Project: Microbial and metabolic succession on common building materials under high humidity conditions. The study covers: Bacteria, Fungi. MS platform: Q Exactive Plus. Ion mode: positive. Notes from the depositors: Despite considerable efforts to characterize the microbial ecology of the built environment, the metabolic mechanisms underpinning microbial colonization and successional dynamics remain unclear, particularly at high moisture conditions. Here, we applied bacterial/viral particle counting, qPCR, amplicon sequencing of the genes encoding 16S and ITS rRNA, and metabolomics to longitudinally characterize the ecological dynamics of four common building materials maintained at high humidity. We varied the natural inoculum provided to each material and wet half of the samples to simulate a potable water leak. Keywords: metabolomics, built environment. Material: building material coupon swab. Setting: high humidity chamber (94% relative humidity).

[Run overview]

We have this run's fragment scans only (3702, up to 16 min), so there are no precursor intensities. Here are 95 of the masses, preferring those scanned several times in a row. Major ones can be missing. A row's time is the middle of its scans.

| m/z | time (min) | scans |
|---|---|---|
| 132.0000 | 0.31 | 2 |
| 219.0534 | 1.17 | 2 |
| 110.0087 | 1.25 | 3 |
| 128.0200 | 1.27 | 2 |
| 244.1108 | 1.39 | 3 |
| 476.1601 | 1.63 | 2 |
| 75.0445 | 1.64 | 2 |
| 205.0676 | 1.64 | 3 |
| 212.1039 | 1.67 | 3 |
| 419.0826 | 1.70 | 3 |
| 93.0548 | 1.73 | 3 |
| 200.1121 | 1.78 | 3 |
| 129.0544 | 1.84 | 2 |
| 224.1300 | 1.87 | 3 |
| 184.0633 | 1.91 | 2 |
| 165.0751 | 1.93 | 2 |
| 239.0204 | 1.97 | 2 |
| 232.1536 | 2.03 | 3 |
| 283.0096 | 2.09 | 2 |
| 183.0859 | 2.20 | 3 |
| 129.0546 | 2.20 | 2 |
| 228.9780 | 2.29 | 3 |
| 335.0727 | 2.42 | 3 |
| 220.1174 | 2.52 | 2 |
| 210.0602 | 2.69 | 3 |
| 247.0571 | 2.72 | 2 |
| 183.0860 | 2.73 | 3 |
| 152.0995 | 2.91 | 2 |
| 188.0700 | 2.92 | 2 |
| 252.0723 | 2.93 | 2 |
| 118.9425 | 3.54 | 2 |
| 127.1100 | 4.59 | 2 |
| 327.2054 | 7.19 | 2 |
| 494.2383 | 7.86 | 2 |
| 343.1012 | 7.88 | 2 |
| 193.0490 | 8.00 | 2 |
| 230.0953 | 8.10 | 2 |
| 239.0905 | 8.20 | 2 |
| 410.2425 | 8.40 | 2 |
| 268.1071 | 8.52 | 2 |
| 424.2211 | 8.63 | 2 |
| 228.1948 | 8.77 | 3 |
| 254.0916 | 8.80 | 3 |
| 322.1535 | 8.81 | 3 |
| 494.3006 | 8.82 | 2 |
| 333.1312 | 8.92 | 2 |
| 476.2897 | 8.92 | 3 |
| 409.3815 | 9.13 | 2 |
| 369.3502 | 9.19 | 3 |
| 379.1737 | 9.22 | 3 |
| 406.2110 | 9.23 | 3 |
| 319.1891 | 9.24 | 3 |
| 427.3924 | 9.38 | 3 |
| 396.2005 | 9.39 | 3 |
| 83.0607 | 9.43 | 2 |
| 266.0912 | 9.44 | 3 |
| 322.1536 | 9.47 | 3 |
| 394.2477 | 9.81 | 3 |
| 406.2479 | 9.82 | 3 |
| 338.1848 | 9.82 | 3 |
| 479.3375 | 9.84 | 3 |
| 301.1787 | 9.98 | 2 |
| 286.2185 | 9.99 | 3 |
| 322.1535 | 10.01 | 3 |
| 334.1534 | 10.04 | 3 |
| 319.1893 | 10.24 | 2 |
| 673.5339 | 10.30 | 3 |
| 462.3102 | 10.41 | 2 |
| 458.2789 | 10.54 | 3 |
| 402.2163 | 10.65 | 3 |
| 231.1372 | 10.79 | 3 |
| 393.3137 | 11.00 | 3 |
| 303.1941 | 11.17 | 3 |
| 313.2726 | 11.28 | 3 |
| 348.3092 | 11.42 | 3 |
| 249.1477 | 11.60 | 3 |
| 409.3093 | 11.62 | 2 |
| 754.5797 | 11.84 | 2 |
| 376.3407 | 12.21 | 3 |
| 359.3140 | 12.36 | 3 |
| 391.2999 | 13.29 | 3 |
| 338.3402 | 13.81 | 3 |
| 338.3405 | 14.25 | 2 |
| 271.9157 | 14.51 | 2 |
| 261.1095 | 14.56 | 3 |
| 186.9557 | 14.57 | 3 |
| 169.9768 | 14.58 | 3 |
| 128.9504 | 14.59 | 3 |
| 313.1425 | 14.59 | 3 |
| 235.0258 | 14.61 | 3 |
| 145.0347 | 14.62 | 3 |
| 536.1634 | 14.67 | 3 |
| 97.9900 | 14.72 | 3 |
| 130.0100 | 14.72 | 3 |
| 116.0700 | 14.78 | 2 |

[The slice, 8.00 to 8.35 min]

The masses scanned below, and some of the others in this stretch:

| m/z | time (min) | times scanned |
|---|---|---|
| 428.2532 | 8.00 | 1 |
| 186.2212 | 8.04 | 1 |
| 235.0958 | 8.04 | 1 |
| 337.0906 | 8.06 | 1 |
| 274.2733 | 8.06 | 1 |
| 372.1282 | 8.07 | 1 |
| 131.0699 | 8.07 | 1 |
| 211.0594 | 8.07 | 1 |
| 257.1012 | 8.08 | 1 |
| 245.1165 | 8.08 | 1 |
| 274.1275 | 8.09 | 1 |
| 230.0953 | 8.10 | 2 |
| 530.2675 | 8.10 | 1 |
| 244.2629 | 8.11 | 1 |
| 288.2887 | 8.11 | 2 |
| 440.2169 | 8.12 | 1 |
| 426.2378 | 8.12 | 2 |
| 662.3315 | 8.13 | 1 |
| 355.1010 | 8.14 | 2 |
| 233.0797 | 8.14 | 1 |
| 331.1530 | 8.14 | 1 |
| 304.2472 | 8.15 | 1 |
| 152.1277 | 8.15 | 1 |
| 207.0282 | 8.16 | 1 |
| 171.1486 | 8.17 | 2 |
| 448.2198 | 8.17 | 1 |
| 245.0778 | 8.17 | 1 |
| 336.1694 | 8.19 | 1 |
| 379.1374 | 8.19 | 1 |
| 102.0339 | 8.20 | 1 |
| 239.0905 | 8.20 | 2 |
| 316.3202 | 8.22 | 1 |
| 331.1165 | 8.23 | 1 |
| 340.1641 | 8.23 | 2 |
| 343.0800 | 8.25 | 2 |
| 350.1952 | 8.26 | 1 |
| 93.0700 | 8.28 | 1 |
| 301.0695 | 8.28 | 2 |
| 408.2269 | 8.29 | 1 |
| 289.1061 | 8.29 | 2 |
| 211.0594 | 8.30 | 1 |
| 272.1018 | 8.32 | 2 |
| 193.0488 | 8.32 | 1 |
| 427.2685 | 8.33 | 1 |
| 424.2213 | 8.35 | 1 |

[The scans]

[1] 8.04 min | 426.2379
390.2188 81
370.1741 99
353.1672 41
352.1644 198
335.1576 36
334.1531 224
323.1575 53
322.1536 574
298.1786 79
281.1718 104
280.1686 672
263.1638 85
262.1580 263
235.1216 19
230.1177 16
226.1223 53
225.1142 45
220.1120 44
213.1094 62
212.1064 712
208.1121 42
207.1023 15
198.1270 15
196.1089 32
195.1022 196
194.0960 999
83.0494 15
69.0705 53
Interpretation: C24H32N3O4+; most likely C24H31N3O4 as [M+H]+. No structure assigned. Confidence 0.98.

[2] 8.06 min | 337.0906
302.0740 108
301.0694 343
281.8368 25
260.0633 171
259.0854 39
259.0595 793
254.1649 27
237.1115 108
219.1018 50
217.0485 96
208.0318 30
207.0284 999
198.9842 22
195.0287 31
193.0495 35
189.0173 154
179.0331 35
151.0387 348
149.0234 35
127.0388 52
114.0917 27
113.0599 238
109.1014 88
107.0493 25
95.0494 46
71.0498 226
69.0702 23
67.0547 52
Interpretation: The ion is C16H17O8+. Confidence 0.98.

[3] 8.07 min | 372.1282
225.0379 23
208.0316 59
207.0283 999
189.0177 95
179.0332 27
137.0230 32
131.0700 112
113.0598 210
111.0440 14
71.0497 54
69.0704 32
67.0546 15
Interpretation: The ion is C16H22NO9+. Confidence 1.00.

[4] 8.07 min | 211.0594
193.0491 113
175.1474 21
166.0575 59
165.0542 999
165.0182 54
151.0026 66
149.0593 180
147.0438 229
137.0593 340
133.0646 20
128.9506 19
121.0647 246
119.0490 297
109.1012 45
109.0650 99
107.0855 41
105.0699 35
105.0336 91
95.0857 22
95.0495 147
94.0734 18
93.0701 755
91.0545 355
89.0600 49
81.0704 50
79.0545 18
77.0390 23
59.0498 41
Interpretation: The ion is C10H11O5+. Confidence 1.00.

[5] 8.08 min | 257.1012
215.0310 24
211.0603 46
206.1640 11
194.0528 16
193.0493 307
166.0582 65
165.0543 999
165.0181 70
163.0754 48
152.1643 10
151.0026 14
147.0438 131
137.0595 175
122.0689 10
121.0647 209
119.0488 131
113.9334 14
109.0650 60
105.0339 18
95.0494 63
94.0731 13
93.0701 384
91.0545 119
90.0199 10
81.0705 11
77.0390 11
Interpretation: C12H17O6+; most likely C12H16O6 as [M+H]+. No structure assigned. Confidence 0.96.

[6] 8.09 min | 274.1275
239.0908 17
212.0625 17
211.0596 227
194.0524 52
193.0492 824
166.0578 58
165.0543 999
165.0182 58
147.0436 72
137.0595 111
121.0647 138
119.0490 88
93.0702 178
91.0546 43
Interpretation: Comes out with scan 5, and together they fit one molecule, C12H16O6, as [M+H]+ there and [M+NH4]+ here. That would make the ion C12H20NO6+.

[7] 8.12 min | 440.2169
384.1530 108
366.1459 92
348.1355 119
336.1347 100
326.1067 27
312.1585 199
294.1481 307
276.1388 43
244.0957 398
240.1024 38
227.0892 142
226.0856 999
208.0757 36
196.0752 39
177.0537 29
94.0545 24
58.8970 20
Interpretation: The ion is C24H30N3O5+. Confidence 0.95.

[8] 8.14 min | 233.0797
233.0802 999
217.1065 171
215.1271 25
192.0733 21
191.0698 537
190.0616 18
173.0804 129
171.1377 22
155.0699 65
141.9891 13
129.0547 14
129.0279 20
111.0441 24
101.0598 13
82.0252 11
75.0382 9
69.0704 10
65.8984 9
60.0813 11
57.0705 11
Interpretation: C13H13O4+; most likely C13H12O4 as [M+H]+. No structure assigned. Confidence 0.93.
Ranked candidates for C13H12O4 [M+H]+:
Cassiachromone, CC(=O)Cc1cc(O)cc2oc(C)cc(=O)c12 (0.08)
Aloesone, CC(=O)Cc1cc(=O)c2c(C)cc(O)cc2o1 (0.04)
other (0.88)

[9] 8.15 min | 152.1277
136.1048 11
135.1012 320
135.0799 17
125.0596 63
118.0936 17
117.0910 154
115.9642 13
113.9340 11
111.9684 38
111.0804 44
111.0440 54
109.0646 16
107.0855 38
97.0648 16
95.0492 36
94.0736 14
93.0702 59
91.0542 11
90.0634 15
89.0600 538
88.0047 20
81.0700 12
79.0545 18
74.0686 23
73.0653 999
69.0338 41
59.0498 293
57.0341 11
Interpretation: C6H18NO3+; most likely C6H14O3 as [M+NH4]+. No structure assigned. Confidence 0.99. Likely class: Organooxygen compounds.
Ranked candidates for C6H14O3 [M+NH4]+:
2-(2-Ethoxyethoxy)ethanol, CCOCCOCCO (0.50)
other (0.50)

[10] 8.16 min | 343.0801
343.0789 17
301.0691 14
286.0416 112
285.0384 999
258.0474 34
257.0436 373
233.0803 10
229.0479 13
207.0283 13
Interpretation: C18H15O7+; most likely C18H14O7 as [M+H]+. No structure assigned. Confidence 0.77.

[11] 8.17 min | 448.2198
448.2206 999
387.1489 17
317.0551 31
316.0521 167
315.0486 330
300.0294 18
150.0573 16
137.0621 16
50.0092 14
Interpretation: Elutes with scan 1, and the two masses fit one molecule, C24H31N3O4, as [M+H]+ there and [M+Na]+ here. So this ion is probably C24H31N3NaO4+.

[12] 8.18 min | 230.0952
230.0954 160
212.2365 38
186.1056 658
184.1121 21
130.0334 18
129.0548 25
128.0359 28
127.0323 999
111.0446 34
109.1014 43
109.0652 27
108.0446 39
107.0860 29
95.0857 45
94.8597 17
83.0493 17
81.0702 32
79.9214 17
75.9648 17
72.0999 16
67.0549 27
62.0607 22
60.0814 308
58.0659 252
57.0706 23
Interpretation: The ion is C9H16N3O2S+. Confidence 1.00.

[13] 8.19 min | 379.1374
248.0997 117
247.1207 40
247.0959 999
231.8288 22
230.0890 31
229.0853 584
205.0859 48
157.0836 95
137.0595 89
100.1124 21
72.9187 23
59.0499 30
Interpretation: C19H23O8+; most likely C19H22O8 as [M+H]+. No structure assigned. Confidence 0.96.

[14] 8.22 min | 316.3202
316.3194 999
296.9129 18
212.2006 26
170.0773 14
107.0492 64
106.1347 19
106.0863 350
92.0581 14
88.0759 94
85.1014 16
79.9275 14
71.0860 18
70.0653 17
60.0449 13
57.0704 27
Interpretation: The ion is C19H42NO2+. Confidence 1.00.

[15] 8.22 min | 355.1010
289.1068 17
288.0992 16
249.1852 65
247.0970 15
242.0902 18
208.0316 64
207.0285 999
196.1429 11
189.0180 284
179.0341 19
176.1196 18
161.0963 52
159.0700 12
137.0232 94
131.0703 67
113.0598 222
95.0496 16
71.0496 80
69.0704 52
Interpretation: C16H19O9+; most likely C16H18O9 as [M+H]+. No structure assigned. Confidence 0.96.

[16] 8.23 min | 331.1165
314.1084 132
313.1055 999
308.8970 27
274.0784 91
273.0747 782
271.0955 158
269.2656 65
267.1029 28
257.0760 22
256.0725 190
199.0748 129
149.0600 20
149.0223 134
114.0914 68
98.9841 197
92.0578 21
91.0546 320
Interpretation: C18H19O6+; most likely C18H18O6 as [M+H]+. No structure assigned. Confidence 0.97.

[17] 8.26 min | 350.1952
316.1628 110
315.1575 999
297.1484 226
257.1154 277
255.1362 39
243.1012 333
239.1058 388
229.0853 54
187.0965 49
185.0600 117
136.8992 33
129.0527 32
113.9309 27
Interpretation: C19H28NO5+; most likely C19H24O5 as [M+NH4]+. No structure assigned. Confidence 0.99.

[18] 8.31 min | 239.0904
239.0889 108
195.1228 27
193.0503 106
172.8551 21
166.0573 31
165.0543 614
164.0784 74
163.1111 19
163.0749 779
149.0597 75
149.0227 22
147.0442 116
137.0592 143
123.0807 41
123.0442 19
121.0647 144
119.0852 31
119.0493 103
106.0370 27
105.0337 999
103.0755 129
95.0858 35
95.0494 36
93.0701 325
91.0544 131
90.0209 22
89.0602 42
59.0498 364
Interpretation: Neutral losses: C2H6O to 193.0503. Fragments with one fitting formula: 103.0755 C5H11O2+, 93.0701 C7H9+, 91.0544 C7H7+, 59.0498 C3H7O+. Ranked ion formulas (unconfirmed): C12H15O5+ 0.87. If right, neutral C12H14O5, [M+H]+. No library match.

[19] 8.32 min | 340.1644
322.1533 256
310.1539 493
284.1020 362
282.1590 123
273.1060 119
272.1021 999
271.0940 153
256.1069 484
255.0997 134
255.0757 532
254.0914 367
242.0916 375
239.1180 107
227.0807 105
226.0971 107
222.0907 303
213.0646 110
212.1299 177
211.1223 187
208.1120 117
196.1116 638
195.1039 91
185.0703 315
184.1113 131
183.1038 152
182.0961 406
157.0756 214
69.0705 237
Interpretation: The ion is C19H22N3O3+. Confidence 0.99.

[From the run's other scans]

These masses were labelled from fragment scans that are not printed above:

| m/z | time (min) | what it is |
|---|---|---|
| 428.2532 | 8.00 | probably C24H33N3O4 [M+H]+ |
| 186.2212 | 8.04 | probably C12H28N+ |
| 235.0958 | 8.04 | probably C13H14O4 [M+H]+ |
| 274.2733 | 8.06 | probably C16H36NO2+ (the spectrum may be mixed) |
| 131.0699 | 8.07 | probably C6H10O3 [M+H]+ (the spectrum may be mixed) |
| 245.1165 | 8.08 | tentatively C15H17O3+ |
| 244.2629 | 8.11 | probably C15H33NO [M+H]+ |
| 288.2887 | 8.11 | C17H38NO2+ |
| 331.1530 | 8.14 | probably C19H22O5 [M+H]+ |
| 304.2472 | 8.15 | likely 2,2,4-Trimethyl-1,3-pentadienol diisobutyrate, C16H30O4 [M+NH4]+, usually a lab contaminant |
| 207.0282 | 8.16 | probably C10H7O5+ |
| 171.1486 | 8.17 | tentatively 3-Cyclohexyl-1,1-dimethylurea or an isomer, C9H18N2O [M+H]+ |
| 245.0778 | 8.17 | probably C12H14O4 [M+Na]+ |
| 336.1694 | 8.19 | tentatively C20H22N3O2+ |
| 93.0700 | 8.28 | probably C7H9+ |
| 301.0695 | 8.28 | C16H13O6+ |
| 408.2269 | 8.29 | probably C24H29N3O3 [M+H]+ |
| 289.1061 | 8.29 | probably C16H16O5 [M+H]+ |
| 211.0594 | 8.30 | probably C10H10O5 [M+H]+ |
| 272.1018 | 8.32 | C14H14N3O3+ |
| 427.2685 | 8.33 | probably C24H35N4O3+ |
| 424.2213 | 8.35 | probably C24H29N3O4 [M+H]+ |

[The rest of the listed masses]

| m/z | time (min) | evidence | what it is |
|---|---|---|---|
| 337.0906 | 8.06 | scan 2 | C16H17O8+ |
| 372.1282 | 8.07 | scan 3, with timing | probably [M+NH4]+ of the molecule that gives 355.1010 (C16H18O9) |
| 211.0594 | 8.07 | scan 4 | C10H11O5+ |
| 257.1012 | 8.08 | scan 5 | probably C12H16O6 [M+H]+ |
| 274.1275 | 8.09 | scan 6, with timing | probably [M+NH4]+ of the molecule that gives 257.1012 (C12H16O6) |
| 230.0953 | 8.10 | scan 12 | C9H16N3O2S+ |
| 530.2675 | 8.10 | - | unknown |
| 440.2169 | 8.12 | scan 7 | C24H30N3O5+ |
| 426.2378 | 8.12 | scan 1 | probably C24H31N3O4 [M+H]+ |
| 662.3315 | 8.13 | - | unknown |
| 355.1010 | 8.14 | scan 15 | probably C16H18O9 [M+H]+ |
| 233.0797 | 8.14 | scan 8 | probably C13H12O4 [M+H]+ |
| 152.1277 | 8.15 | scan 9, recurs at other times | probably C6H14O3 [M+NH4]+ (perhaps background, or a peak's tail) |
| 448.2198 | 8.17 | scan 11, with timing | probably [M+Na]+ of the molecule that gives 426.2378 (C24H31N3O4) |
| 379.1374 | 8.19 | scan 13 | probably C19H22O8 [M+H]+ |
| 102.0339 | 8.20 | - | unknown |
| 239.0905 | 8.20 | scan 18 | unknown |
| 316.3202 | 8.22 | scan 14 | C19H42NO2+ |
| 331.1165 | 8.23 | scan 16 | probably C18H18O6 [M+H]+ |
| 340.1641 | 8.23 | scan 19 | C19H22N3O3+ |
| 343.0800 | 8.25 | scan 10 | probably C18H14O7 [M+H]+ |
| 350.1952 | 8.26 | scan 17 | probably C19H24O5 [M+NH4]+ |
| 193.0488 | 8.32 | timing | probably [M+H-H2O]+ of the molecule that gives 211.0594 (C10H10O5) |

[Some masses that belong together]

- At 8.08 min, 2 masses probably come from one molecule, C12H16O6: 257.1012 [M+H]+ and 274.1275 [M+NH4]+.
- At 8.12 min, 2 masses probably come from one molecule, C24H31N3O4: 426.2378 [M+H]+ and 448.2198 [M+Na]+.
- At 8.14 min, 2 masses probably come from one molecule, C16H18O9: 355.1010 [M+H]+ and 372.1282 [M+NH4]+.
- At 8.30 min, 2 masses probably come from one molecule, C10H10O5: 211.0594 [M+H]+ and 193.0488 [M+H-H2O]+.